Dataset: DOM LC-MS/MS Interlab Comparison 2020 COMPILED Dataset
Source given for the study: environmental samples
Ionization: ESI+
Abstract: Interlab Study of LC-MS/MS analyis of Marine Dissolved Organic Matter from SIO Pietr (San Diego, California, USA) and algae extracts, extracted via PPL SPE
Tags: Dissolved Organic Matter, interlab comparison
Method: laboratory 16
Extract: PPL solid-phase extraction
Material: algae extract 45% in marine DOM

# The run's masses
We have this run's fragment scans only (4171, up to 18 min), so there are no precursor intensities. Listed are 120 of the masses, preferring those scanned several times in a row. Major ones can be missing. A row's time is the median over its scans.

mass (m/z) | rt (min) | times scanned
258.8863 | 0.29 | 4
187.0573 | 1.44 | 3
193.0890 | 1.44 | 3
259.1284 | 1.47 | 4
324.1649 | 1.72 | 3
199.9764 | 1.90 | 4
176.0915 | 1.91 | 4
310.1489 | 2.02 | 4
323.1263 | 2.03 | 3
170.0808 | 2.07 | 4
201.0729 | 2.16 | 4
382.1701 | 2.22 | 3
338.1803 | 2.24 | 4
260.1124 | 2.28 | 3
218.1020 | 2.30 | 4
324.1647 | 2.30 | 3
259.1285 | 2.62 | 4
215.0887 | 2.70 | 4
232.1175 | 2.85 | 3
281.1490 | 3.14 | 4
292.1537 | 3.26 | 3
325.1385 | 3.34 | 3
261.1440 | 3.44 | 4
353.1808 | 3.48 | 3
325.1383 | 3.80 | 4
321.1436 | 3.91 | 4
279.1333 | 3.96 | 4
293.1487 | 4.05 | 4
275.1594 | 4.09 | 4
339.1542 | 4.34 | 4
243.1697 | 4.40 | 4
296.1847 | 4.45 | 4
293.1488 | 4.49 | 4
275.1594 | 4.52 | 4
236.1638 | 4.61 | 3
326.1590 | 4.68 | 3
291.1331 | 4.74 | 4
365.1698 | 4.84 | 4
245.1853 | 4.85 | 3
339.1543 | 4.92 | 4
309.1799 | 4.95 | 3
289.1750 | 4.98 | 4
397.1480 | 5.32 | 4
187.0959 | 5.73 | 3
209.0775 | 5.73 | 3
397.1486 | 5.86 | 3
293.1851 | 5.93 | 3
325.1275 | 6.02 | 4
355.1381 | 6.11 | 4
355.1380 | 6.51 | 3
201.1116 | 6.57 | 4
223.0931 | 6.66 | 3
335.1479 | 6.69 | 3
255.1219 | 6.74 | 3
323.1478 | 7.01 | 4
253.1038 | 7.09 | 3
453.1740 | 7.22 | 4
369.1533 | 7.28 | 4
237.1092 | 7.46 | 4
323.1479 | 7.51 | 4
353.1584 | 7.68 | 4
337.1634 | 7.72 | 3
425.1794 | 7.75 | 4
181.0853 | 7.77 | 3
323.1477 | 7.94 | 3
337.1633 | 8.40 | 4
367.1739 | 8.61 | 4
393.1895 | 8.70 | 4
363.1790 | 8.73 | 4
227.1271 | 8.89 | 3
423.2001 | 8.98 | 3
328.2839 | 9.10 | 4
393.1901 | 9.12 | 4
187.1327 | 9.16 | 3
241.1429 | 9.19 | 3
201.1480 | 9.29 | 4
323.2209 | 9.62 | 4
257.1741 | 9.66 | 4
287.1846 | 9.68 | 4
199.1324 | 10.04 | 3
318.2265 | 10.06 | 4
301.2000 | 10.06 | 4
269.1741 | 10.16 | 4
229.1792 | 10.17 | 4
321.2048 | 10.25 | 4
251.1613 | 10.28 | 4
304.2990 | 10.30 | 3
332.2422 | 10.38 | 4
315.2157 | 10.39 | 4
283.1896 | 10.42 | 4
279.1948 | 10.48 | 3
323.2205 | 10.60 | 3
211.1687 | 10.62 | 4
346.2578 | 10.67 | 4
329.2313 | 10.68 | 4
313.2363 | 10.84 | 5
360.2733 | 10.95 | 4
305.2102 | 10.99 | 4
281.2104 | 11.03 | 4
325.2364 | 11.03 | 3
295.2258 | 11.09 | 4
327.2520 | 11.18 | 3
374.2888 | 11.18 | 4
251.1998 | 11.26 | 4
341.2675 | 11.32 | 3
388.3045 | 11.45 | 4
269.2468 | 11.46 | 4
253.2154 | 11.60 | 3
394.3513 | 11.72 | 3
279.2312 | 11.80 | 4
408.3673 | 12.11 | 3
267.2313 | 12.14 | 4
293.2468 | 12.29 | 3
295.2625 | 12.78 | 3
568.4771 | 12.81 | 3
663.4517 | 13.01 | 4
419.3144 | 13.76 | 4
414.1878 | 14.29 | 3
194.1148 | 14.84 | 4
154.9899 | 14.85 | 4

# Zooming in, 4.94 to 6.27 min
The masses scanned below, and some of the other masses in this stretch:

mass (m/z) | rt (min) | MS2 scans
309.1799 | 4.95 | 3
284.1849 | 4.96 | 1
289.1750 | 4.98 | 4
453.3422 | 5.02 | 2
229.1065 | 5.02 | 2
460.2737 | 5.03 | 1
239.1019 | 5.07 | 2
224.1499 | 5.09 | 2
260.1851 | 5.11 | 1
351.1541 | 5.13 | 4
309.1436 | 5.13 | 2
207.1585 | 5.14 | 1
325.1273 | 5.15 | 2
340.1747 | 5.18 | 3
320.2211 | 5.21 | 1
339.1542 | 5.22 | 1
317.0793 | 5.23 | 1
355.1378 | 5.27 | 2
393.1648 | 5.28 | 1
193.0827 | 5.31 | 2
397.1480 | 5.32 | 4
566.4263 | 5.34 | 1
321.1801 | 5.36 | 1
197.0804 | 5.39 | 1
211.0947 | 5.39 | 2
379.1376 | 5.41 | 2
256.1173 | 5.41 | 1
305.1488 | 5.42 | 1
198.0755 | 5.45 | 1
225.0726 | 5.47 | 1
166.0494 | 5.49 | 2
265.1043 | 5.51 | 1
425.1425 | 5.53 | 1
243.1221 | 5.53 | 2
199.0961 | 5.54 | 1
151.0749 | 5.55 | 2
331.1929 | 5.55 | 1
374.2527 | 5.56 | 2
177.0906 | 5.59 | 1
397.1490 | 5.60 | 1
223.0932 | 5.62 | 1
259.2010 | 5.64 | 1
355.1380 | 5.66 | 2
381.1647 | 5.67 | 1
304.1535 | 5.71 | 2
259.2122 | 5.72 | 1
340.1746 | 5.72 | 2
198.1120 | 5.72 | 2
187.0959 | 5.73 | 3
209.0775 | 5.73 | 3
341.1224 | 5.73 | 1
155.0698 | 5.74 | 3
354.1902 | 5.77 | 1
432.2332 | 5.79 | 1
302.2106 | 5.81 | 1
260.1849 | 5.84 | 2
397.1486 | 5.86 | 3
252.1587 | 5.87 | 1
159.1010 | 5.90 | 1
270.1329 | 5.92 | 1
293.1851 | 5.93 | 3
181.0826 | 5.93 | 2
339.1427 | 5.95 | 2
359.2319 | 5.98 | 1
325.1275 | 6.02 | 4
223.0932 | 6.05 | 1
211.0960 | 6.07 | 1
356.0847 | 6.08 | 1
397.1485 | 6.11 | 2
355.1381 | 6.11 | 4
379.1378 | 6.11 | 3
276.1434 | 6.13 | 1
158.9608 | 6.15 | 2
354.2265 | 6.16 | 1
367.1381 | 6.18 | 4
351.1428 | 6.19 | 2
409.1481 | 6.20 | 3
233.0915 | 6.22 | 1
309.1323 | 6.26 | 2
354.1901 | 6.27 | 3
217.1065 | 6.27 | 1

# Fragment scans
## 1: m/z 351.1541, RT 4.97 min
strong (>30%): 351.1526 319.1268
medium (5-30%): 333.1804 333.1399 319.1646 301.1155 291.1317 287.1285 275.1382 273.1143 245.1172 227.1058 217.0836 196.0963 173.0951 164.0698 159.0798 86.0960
C17H23N2O6+; most likely C17H22N2O6 as [M+H]+. No structure assigned.
Peak formulas, by exact mass:
- 351.1526 C17H23N2O6+ (precursor)
- 319.1268 C16H19N2O5+ (CH4O lost)
- 275.1382 C15H19N2O3+ (C2H4O3 lost)
- 245.1172 C15H17O3+ (C2H6N2O3 lost)
- 227.1058 C15H15O2+ (C2H8N2O4 lost)
- 196.0963 C10H14NO3+ (C7H9NO3 lost)
- 173.0951 C12H13O+ (C5H10N2O5 lost)
- 164.0698 C9H10NO2+ (C8H13NO4 lost)
- 159.0798 C11H11O+ (C6H12N2O5 lost)
- 86.0960 C5H12N+

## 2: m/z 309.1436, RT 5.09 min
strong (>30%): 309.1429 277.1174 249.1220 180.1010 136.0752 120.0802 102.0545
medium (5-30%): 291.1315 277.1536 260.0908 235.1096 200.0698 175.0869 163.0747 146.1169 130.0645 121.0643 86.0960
Tentatively COC(=O)CC(N)C(=O)NC(Cc1ccccc1)C(=O)OC or a related isomer (C15H20N2O5, [M+H]+). Class: Carboxylic acids and derivatives.
Ranked candidates for C15H20N2O5 [M+H]+:
- COC(=O)CC(N)C(=O)NC(Cc1ccccc1)C(=O)OC, p=0.49
- other, p=0.51
Peak formulas, by exact mass:
- 309.1429 C15H21N2O5+ (precursor)
- 277.1174 C14H17N2O4+ (CH4O lost)
- 260.0908 C14H14NO4+
- 249.1220 C13H17N2O3+ (C2H4O2 lost)
- 200.0698 C12H10NO2+
- 180.1010 C10H14NO2+ (C5H7NO3 lost)
- 175.0869 C10H11N2O+ (C5H10O4 lost)
- 163.0747 C10H11O2+ (C5H10N2O3 lost)
- 146.1169 C7H16NO2+ (C8H5NO3 lost)
- 136.0752 C8H10NO+ (C7H11NO4 lost)
- 130.0645 C9H8N+ (C6H13NO5 lost)
- 121.0643 C8H9O+ (C7H12N2O4 lost)
- 120.0802 C8H10N+ (C7H11NO5 lost)
- 102.0545 C4H8NO2+
- 86.0960 C5H12N+

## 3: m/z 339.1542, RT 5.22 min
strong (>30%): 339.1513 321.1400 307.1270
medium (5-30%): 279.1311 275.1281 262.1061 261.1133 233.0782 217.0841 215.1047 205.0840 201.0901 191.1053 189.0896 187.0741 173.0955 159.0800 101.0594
Precursor loses CH4O to 307.1270. By mass alone: 101.0594 C5H9O2+.

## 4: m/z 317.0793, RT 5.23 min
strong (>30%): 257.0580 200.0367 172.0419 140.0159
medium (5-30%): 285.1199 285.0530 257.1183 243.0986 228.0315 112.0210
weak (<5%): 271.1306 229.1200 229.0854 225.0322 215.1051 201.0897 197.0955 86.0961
C12H17N2O6S+; most likely C12H16N2O6S as [M+H]+. No structure assigned. Class: Carboxylic acids and derivatives.
Peak formulas, by exact mass:
- 285.0530 C11H13N2O5S+ (CH4O lost)
- 257.0580 C10H13N2O4S+ (C2H4O2 lost)
- 228.0315 C9H10NO4S+ (C3H7NO2 lost)
- 225.0322 C9H9N2O3S+ (C3H8O3 lost)
- 200.0367 C8H10NO3S+ (C4H7NO3 lost)
- 172.0419 C7H10NO2S+ (C5H7NO4 lost)
- 140.0159 C6H6NOS+ (C6H11NO5 lost)
- 112.0210 C5H6NS+
- 86.0961 C5H12N+

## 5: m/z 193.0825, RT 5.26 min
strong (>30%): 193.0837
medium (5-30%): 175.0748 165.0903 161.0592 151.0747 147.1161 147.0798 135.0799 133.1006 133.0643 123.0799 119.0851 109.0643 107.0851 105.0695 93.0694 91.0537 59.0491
C9H14NaO3+; most likely C9H14O3 as [M+Na]+. No structure assigned.
Peak formulas, by exact mass:
- 193.0837 C9H14NaO3+ (precursor)
- 151.0747 C9H11O2+
- 135.0799 C9H11O+
- 133.0643 C9H9O+
- 123.0799 C8H11O+ (CH3NaO2 lost)
- 119.0851 C9H11+
- 109.0643 C7H9O+ (C2H5NaO2 lost)
- 107.0851 C8H11+ (CH3NaO3 lost)
- 105.0695 C8H9+
- 93.0694 C7H9+ (C2H5NaO3 lost)
- 91.0537 C7H7+
- 59.0491 C3H7O+ (C6H7NaO2 lost)

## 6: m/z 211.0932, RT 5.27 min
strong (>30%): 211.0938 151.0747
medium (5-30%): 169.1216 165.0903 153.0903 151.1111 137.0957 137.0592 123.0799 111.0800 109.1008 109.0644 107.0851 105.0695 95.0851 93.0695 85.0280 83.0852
Best ion formula, uncertain: C9H16NaO4+. This ion alone may not settle the call.
Peak formulas, by exact mass:
- 211.0938 C9H16NaO4+ (precursor)
- 153.0903 C9H13O2+
- 151.0747 C9H11O2+
- 137.0957 C9H13O+
- 137.0592 C8H9O2+
- 123.0799 C8H11O+
- 111.0800 C7H11O+ (C2H5NaO3 lost)
- 109.1008 C8H13+ (CH3NaO4 lost)
- 109.0644 C7H9O+
- 107.0851 C8H11+
- 105.0695 C8H9+
- 95.0851 C7H11+ (C2H5NaO4 lost)
- 93.0695 C7H9+
- 85.0280 C4H5O2+ (C5H11NaO2 lost)
- 83.0852 C6H11+ (C3H5NaO4 lost)

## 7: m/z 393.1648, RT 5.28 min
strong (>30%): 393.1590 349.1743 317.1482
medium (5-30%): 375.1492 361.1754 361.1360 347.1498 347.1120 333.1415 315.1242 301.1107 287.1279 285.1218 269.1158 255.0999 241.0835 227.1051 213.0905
Precursor loses CO2 to 349.1743. Formula candidates: C19H25N2O7+, score 0.25.

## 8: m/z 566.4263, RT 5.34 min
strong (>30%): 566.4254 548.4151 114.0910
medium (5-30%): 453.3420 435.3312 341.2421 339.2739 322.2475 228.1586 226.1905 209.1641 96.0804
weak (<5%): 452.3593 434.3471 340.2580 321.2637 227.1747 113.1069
[M+H]+ of C30H55N5O5; best candidate, uncertain: O=C1CCCCCNC(=O)CCCCCNC(=O)CCCCCNC(=O)CCCCCNC(=O)CCCCCN1.
Ranked candidates for C30H55N5O5 [M+H]+:
- O=C1CCCCCNC(=O)CCCCCNC(=O)CCCCCNC(=O)CCCCCNC(=O)CCCCCN1, p=0.58
- other, p=0.42
Peak formulas, by exact mass:
- 566.4254 C30H56N5O5+ (precursor)
- 548.4151 C30H54N5O4+ (H2O lost)
- 453.3420 C24H45N4O4+ (C6H11NO lost)
- 435.3312 C24H43N4O3+ (C6H13NO2 lost)
- 434.3471 C24H44N5O2+ (C6H12O3 lost)
- 341.2421 C18H33N2O4+
- 339.2739 C18H35N4O2+
- 322.2475 C18H32N3O2+
- 321.2637 C18H33N4O+
- 228.1586 C12H22NO3+
- 227.1747 C12H23N2O2+
- 226.1905 C12H24N3O+
- 209.1641 C12H21N2O+
- 114.0910 C6H12NO+
- 113.1069 C6H13N2+
- 96.0804 C6H10N+

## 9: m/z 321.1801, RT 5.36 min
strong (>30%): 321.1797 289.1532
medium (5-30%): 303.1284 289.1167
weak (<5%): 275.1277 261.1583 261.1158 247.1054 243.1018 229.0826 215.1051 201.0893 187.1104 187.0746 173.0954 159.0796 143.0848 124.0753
Best ion formula, uncertain: C17H25N2O4+. This ion alone may not settle the call.
Peak formulas, by exact mass:
- 321.1797 C17H25N2O4+ (precursor)
- 289.1532 C16H21N2O3+ (CH4O lost)
- 261.1583 C15H21N2O2+ (C2H4O2 lost)
- 215.1051 C14H15O2+ (C3H10N2O2 lost)
- 201.0893 C13H13O2+ (C4H12N2O2 lost)
- 187.1104 C13H15O+ (C4H10N2O3 lost)
- 187.0746 C12H11O2+ (C5H14N2O2 lost)
- 173.0954 C12H13O+ (C5H12N2O3 lost)
- 159.0796 C11H11O+ (C6H14N2O3 lost)
- 143.0848 C11H11+ (C6H14N2O4 lost)
- 124.0753 C7H10NO+ (C10H15NO3 lost)

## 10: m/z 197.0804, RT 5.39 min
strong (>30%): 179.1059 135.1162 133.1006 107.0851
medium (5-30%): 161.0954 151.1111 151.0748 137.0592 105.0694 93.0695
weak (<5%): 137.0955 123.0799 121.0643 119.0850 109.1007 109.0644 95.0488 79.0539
Ion formula C10H13O4+; adduct and structure open. This scan alone may not settle the call. Much of the strong signal is not assigned to this ion.

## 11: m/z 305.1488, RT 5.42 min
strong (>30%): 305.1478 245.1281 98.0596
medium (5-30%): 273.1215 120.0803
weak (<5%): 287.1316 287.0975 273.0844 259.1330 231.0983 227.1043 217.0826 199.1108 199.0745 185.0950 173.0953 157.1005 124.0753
C16H21N2O4+; most likely C16H20N2O4 as [M+H]+. No structure assigned. Class: Carboxylic acids and derivatives.
Ranked candidates:
- CNC(CCC(=O)O)C(=O)NC(Cc1ccccc1)C(=O)OC as [M+H-H2O]+, p=0.07
- COC(=O)C(Cc1ccccc1)NC(=O)C1CCC(=O)N1C as [M+H]+ (in silico), p=0.03
- other, p=0.90
Peak formulas, by exact mass:
- 305.1478 C16H21N2O4+ (precursor)
- 273.1215 C15H17N2O3+ (CH4O lost)
- 245.1281 C14H17N2O2+ (C2H4O2 lost)
- 199.1108 C14H15O+ (C2H6N2O3 lost)
- 185.0950 C13H13O+ (C3H8N2O3 lost)
- 120.0803 C8H10N+ (C8H11NO4 lost)
- 98.0596 C5H8NO+

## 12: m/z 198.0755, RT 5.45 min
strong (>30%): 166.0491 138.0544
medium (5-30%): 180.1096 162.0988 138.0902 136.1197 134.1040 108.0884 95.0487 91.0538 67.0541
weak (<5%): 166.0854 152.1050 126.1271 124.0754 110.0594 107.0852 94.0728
C9H12NO4+; most likely C9H11NO4 as [M+H]+. No structure assigned.
Peak formulas, by exact mass:
- 166.0491 C8H8NO3+ (CH4O lost)
- 138.0544 C7H8NO2+ (C2H4O2 lost)
- 95.0487 C6H7O+ (C3H5NO3 lost)
- 91.0538 C7H7+ (C2H5NO4 lost)
- 67.0541 C5H7+ (C4H5NO4 lost)

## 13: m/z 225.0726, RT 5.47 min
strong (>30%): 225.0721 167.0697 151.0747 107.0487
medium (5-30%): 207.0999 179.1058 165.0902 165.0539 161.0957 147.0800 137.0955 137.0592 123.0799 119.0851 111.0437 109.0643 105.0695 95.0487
Best ion formula, uncertain: C9H14NaO5+. This ion alone may not settle the call.
Peak formulas, by exact mass:
- 225.0721 C9H14NaO5+ (precursor)
- 167.0697 C9H11O3+
- 165.0539 C9H9O3+
- 151.0747 C9H11O2+
- 137.0592 C8H9O2+
- 123.0799 C8H11O+ (CH3NaO4 lost)
- 111.0437 C6H7O2+ (C3H7NaO3 lost)
- 109.0643 C7H9O+ (C2H5NaO4 lost)
- 107.0487 C7H7O+
- 105.0695 C8H9+
- 95.0487 C6H7O+ (C3H7NaO4 lost)

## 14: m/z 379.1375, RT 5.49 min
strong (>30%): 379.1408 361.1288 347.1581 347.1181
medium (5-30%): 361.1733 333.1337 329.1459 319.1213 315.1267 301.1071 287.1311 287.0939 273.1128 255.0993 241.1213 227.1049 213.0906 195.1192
Ion formula C19H23O8+; adduct and structure open.

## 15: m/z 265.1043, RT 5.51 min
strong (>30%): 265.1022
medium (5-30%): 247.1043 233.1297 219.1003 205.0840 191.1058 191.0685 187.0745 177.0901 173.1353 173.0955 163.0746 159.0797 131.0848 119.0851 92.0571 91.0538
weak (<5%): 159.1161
Best ion formula, uncertain: C12H18NaO5+. This ion alone may not settle the call.
Peak formulas, by exact mass:
- 265.1022 C12H18NaO5+ (precursor)
- 191.1058 C12H15O2+
- 187.0745 C12H11O2+
- 177.0901 C11H13O2+
- 173.0955 C12H13O+
- 163.0746 C10H11O2+
- 159.0797 C11H11O+
- 131.0848 C10H11+
- 119.0851 C9H11+ (C3H7NaO5 lost)
- 91.0538 C7H7+ (C5H11NaO5 lost)

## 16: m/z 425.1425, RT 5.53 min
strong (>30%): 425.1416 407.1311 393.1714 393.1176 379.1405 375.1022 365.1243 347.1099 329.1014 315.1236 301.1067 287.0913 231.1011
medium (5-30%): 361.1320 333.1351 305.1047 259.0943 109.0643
C20H25O10+; most likely C20H24O10 as [M+H]+. No structure assigned.
Peak formulas, by exact mass:
- 425.1416 C20H25O10+ (precursor)
- 407.1311 C20H23O9+ (H2O lost)
- 393.1176 C19H21O9+ (CH4O lost)
- 329.1014 C18H17O6+
- 301.1067 C17H17O5+ (C3H8O5 lost)
- 287.0913 C16H15O5+ (C4H10O5 lost)
- 231.1011 C14H15O3+ (C6H10O7 lost)
- 109.0643 C7H9O+

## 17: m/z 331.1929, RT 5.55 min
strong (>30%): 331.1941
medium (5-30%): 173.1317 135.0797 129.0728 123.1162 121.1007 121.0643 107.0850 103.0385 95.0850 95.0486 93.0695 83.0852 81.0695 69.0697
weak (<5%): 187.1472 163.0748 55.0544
By mass alone: 173.1317 C13H17+, 123.1162 C9H15+, 121.1007 C9H13+, 121.0643 C8H9O+, 107.0850 C8H11+, 103.0385 C4H7O3+, 95.0850 C7H11+, 95.0486 C6H7O+, 93.0695 C7H9+, 83.0852 C6H11+, 81.0695 C6H9+, 69.0697 C5H9+, 55.0544 C4H7+. Formula candidates: C17H31O4S+, score 0.45.

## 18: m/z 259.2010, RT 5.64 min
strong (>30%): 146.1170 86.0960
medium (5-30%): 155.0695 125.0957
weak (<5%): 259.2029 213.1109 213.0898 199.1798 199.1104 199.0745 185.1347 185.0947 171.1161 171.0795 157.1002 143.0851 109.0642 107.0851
Likely Leu-leu-ome, COC(=O)C(CC(C)C)NC(=O)C(N)CC(C)C or a close isomer (C13H26N2O3, [M+H]+).
Ranked candidates for C13H26N2O3 [M+H]+:
- Leu-leu-ome, COC(=O)C(CC(C)C)NC(=O)C(N)CC(C)C, p=0.29
- other, p=0.71
Peak formulas, by exact mass:
- 259.2029 C13H27N2O3+ (precursor)
- 146.1170 C7H16NO2+ (C6H11NO lost)
- 125.0957 C8H13O+ (C5H14N2O2 lost)
- 107.0851 C8H11+
- 86.0960 C5H12N+ (C8H15NO3 lost)

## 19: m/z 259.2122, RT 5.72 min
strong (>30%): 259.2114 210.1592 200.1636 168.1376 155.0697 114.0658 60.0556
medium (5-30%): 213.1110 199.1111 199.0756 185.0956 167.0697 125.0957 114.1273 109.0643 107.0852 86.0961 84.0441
C12H27N4O2+; most likely C12H26N4O2 as [M+H]+. No structure assigned. Class: Carboxylic acids and derivatives. This scan alone may not settle the call.
Peak formulas, by exact mass:
- 259.2114 C12H27N4O2+ (precursor)
- 210.1592 C11H20N3O+
- 200.1636 C11H22NO2+ (CH5N3 lost)
- 168.1376 C10H18NO+ (C2H9N3O lost)
- 125.0957 C8H13O+ (C4H14N4O lost)
- 114.1273 C7H16N+ (C5H11N3O2 lost)
- 114.0658 C4H8N3O+ (C8H19NO lost)
- 109.0643 C7H9O+
- 107.0852 C8H11+
- 86.0961 C5H12N+ (C7H15N3O2 lost)
- 84.0441 C4H6NO+ (C8H21N3O lost)

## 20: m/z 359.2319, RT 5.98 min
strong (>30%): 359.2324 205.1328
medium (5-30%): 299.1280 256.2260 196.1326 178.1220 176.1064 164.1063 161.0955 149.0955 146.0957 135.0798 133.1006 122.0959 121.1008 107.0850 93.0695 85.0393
Ion formula C21H31N2O3+; adduct and structure open.
Peak formulas, by exact mass:
- 359.2324 C21H31N2O3+ (precursor)
- 205.1328 C12H17N2O+ (C9H14O2 lost)
- 196.1326 C11H18NO2+ (C10H13NO lost)
- 178.1220 C11H16NO+ (C10H15NO2 lost)
- 176.1064 C11H14NO+ (C10H17NO2 lost)
- 164.1063 C10H14NO+ (C11H17NO2 lost)
- 161.0955 C11H13O+ (C10H18N2O2 lost)
- 149.0955 C10H13O+
- 146.0957 C10H12N+
- 135.0798 C9H11O+
- 133.1006 C10H13+
- 122.0959 C8H12N+
- 121.1008 C9H13+
- 107.0850 C8H11+
- 93.0695 C7H9+
- 85.0393 C3H5N2O+

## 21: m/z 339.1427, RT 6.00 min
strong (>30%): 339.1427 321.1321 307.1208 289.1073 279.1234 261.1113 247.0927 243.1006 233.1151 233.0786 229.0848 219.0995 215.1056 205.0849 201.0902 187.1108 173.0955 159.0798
C17H23O7+; most likely C17H22O7 as [M+H]+. No structure assigned.
Peak formulas, by exact mass:
- 339.1427 C17H23O7+ (precursor)
- 321.1321 C17H21O6+ (H2O lost)
- 261.1113 C15H17O4+ (C2H6O3 lost)
- 243.1006 C15H15O3+
- 229.0848 C14H13O3+
- 215.1056 C14H15O2+ (C3H8O5 lost)
- 205.0849 C12H13O3+ (C5H10O4 lost)
- 201.0902 C13H13O2+ (C4H10O5 lost)
- 187.1108 C13H15O+ (C4H8O6 lost)
- 173.0955 C12H13O+ (C5H10O6 lost)
- 159.0798 C11H11O+ (C6H12O6 lost)

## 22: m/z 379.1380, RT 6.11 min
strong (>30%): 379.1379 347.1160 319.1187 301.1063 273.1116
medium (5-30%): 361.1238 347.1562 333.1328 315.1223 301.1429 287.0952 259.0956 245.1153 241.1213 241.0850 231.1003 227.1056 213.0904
C19H23O8+; most likely C19H22O8 as [M+H]+. No structure assigned.
Peak formulas, by exact mass:
- 379.1379 C19H23O8+ (precursor)
- 333.1328 C18H21O6+ (CH2O2 lost)
- 315.1223 C18H19O5+ (CH2O2 + H2O lost)
- 301.1429 C18H21O4+ (CH2O4 lost)
- 301.1063 C17H17O5+ (C2H6O3 lost)
- 273.1116 C16H17O4+ (C3H6O4 lost)
- 259.0956 C15H15O4+ (C4H8O4 lost)
- 241.1213 C16H17O2+ (C3H6O6 lost)
- 241.0850 C15H13O3+ (C4H10O5 lost)
- 231.1003 C14H15O3+ (C5H8O5 lost)
- 227.1056 C15H15O2+ (C4H8O6 lost)
- 213.0904 C14H13O2+ (C5H10O6 lost)

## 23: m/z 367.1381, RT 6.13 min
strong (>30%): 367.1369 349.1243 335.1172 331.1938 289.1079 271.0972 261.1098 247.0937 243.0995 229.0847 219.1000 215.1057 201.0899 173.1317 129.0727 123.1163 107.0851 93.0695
C18H23O8+; most likely C18H22O8 as [M+H]+. No structure assigned.
Peak formulas, by exact mass:
- 367.1369 C18H23O8+ (precursor)
- 229.0847 C14H13O3+ (C4H10O5 lost)
- 219.1000 C13H15O3+ (C5H8O5 lost)
- 215.1057 C14H15O2+ (C4H8O6 lost)
- 201.0899 C13H13O2+ (C5H10O6 lost)
- 173.1317 C13H17+ (C5H6O8 lost)
- 123.1163 C9H15+
- 107.0851 C8H11+
- 93.0695 C7H9+

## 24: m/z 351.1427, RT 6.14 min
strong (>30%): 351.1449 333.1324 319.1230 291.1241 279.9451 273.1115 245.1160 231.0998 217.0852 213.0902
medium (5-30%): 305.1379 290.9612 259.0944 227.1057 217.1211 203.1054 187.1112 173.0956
Precursor loses H2O to 333.1324, CH2O2 to 305.1379.

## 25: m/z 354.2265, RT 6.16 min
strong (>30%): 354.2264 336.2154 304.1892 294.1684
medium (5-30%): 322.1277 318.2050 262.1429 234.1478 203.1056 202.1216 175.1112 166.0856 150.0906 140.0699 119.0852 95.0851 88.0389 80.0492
Ion formula C19H32NO5+; adduct and structure open.
Peak formulas, by exact mass:
- 354.2264 C19H32NO5+ (precursor)
- 336.2154 C19H30NO4+ (H2O lost)
- 318.2050 C19H28NO3+ (2 H2O lost)
- 304.1892 C18H26NO3+
- 294.1684 C16H24NO4+ (C3H8O lost)
- 234.1478 C14H20NO2+ (C5H12O3 lost)
- 175.1112 C12H15O+ (C7H17NO4 lost)
- 166.0856 C9H12NO2+ (C10H20O3 lost)
- 150.0906 C9H12NO+
- 140.0699 C7H10NO2+
- 119.0852 C9H11+
- 95.0851 C7H11+
- 88.0389 C3H6NO2+
- 80.0492 C5H6N+

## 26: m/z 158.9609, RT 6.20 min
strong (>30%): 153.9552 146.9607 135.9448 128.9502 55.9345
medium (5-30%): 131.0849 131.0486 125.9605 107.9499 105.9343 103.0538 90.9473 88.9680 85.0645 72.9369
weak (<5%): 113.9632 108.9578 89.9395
Reads as inorganic or metal-containing ion.

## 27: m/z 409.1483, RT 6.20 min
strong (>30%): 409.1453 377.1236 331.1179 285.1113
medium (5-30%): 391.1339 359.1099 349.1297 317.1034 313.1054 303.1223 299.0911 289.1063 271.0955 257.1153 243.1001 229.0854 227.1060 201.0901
C20H25O9+; most likely C20H24O9 as [M+H]+. No structure assigned.
Peak formulas, by exact mass:
- 409.1453 C20H25O9+ (precursor)
- 313.1054 C18H17O5+
- 303.1223 C17H19O5+ (C3H6O4 lost)
- 299.0911 C17H15O5+
- 289.1063 C16H17O5+ (C4H8O4 lost)
- 285.1113 C17H17O4+ (C3H8O5 lost)
- 271.0955 C16H15O4+ (C4H10O5 lost)
- 257.1153 C16H17O3+ (C4H8O6 lost)
- 243.1001 C15H15O3+ (C5H10O6 lost)
- 229.0854 C14H13O3+ (C6H12O6 lost)
- 227.1060 C15H15O2+ (C5H10O7 lost)
- 201.0901 C13H13O2+

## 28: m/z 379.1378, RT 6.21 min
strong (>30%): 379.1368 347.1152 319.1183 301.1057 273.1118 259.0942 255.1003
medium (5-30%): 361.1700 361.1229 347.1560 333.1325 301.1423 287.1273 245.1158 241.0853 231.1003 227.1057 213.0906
C19H23O8+; most likely C19H22O8 as [M+H]+. No structure assigned.
Peak formulas, by exact mass:
- 379.1368 C19H23O8+ (precursor)
- 333.1325 C18H21O6+ (CH2O2 lost)
- 301.1423 C18H21O4+ (CH2O4 lost)
- 301.1057 C17H17O5+ (C2H6O3 lost)
- 287.1273 C17H19O4+ (C2H4O4 lost)
- 273.1118 C16H17O4+ (C3H6O4 lost)
- 255.1003 C16H15O3+ (C3H8O5 lost)
- 245.1158 C15H17O3+ (C4H6O5 lost)
- 241.0853 C15H13O3+ (C4H10O5 lost)
- 231.1003 C14H15O3+ (C5H8O5 lost)
- 227.1057 C15H15O2+ (C4H8O6 lost)
- 213.0906 C14H13O2+ (C5H10O6 lost)

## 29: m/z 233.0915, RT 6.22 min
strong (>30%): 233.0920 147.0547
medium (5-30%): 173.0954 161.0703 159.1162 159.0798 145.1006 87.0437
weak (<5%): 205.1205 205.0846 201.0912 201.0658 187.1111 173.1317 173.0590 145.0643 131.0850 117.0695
C12H13N2O3+; most likely C12H12N2O3 as [M+H]+. No structure assigned.
Peak formulas, by exact mass:
- 233.0920 C12H13N2O3+ (precursor)
- 201.0658 C11H9N2O2+ (CH4O lost)
- 173.0590 C11H9O2+ (CH4N2O lost)
- 161.0703 C9H9N2O+ (C3H4O2 lost)
- 159.0798 C11H11O+ (CH2N2O2 lost)
- 147.0547 C8H7N2O+ (C4H6O2 lost)
- 145.1006 C11H13+ (CN2O3 lost)
- 145.0643 C10H9O+ (C2H4N2O2 lost)
- 131.0850 C10H11+ (C2H2N2O3 lost)
- 117.0695 C9H9+ (C3H4N2O3 lost)
- 87.0437 C4H7O2+ (C8H6N2O lost)

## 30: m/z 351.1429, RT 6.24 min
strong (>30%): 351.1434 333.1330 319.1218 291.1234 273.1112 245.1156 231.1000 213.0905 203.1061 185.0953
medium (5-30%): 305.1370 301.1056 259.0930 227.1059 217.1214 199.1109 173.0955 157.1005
C18H23O7+; most likely C18H22O7 as [M+H]+. No structure assigned.
Peak formulas, by exact mass:
- 351.1434 C18H23O7+ (precursor)
- 333.1330 C18H21O6+ (H2O lost)
- 305.1370 C17H21O5+ (CH2O2 lost)
- 301.1056 C17H17O5+
- 273.1112 C16H17O4+ (C2H6O3 lost)
- 245.1156 C15H17O3+ (C3H6O4 lost)
- 231.1000 C14H15O3+ (C4H8O4 lost)
- 227.1059 C15H15O2+ (C3H8O5 lost)
- 217.1214 C14H17O2+ (C4H6O5 lost)
- 213.0905 C14H13O2+ (C4H10O5 lost)
- 203.1061 C13H15O2+ (C5H8O5 lost)
- 199.1109 C14H15O+ (C4H8O6 lost)
- 185.0953 C13H13O+ (C5H10O6 lost)
- 173.0955 C12H13O+ (C6H10O6 lost)
- 157.1005 C12H13+ (C6H10O7 lost)

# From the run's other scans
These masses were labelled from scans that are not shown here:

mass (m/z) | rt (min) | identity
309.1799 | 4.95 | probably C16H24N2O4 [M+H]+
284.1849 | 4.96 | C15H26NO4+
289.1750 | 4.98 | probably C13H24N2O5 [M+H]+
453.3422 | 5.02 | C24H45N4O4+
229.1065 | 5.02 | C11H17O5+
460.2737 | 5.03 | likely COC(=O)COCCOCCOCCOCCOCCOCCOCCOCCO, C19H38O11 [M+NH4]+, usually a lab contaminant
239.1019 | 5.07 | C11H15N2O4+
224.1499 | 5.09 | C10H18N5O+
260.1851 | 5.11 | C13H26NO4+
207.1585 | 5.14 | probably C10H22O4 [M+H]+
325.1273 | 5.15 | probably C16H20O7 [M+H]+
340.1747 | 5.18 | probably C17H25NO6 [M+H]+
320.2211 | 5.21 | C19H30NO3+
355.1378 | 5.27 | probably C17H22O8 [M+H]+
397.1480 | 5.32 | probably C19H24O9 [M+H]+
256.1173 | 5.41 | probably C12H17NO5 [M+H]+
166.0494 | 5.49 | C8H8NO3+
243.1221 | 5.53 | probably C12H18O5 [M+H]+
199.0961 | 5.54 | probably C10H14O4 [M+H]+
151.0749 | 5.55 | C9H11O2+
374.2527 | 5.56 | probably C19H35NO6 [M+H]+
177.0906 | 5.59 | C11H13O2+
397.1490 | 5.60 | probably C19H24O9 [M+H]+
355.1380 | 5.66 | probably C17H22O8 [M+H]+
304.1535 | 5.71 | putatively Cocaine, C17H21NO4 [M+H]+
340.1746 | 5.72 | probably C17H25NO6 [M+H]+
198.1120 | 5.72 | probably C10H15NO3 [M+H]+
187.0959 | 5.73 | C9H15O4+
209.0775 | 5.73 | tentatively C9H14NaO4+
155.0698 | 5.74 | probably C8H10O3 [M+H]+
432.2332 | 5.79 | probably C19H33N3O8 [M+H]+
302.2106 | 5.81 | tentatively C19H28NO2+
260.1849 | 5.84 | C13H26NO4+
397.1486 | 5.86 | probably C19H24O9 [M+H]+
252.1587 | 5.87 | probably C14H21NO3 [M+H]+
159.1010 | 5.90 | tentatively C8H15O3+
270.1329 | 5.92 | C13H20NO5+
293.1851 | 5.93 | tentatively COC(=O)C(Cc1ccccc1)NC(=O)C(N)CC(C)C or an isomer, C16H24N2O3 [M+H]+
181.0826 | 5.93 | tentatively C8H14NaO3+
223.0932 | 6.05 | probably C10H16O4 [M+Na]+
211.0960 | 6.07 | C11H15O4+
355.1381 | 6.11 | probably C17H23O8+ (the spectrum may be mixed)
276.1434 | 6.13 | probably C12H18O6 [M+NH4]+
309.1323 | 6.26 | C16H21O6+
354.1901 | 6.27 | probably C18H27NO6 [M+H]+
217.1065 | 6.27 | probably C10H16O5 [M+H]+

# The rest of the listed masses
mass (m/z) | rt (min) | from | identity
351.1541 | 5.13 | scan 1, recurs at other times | probably C17H22N2O6 [M+H]+ (perhaps background, or a peak's tail)
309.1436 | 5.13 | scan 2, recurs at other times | tentatively COC(=O)CC(N)C(=O)NC(Cc1ccccc1)C(=O)OC or an isomer, C15H20N2O5 [M+H]+ (perhaps background, or a peak's tail)
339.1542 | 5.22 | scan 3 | not assigned
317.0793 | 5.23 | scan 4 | probably C12H16N2O6S [M+H]+
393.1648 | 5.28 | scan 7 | not assigned
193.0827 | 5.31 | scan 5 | probably C9H14O3 [M+Na]+
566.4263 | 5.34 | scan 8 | tentatively O=C1CCCCCNC(=O)CCCCCNC(=O)CCCCCNC(=O)CCCCCNC(=O)CCCCCN1, C30H55N5O5 [M+H]+, usually a lab contaminant
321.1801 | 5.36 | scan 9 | tentatively C17H25N2O4+
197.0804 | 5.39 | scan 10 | probably C10H13O4+ (the spectrum may be mixed)
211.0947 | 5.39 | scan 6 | tentatively C9H16NaO4+
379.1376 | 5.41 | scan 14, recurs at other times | probably C19H23O8+ (perhaps background, or a peak's tail)
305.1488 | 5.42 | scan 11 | probably C16H20N2O4 [M+H]+
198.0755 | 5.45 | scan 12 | probably C9H11NO4 [M+H]+
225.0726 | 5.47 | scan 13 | tentatively C9H14NaO5+
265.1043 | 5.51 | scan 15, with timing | probably [M+Na]+ of the molecule that gives 243.1221 (C12H18O5)
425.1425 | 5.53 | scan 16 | probably C20H24O10 [M+H]+
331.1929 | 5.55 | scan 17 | not assigned
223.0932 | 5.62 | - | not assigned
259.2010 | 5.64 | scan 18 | likely Leu-leu-ome or an isomer, C13H26N2O3 [M+H]+
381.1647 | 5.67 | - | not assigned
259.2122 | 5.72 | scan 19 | probably C12H26N4O2 [M+H]+
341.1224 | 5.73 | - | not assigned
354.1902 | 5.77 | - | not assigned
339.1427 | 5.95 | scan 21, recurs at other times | probably C17H22O7 [M+H]+ (perhaps background, or a peak's tail)
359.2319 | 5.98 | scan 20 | C21H31N2O3+
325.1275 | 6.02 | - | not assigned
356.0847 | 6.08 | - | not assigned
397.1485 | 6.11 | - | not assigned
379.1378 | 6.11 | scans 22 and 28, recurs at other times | probably C19H22O8 [M+H]+ (perhaps background, or a peak's tail)
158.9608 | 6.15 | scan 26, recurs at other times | probably an inorganic or metal-containing ion (perhaps background, or a peak's tail)
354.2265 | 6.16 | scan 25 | C19H32NO5+
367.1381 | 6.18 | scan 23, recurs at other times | probably C18H22O8 [M+H]+ (perhaps background, or a peak's tail)
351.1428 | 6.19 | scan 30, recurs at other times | probably C18H22O7 [M+H]+ (perhaps background, or a peak's tail)
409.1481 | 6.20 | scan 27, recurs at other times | probably C20H24O9 [M+H]+ (perhaps background, or a peak's tail)
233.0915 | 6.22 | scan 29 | probably C12H12N2O3 [M+H]+

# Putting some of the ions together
- At 5.53 min, 2 masses probably come from one molecule, C12H18O5: 243.1221 [M+H]+ and 265.1043 [M+Na]+.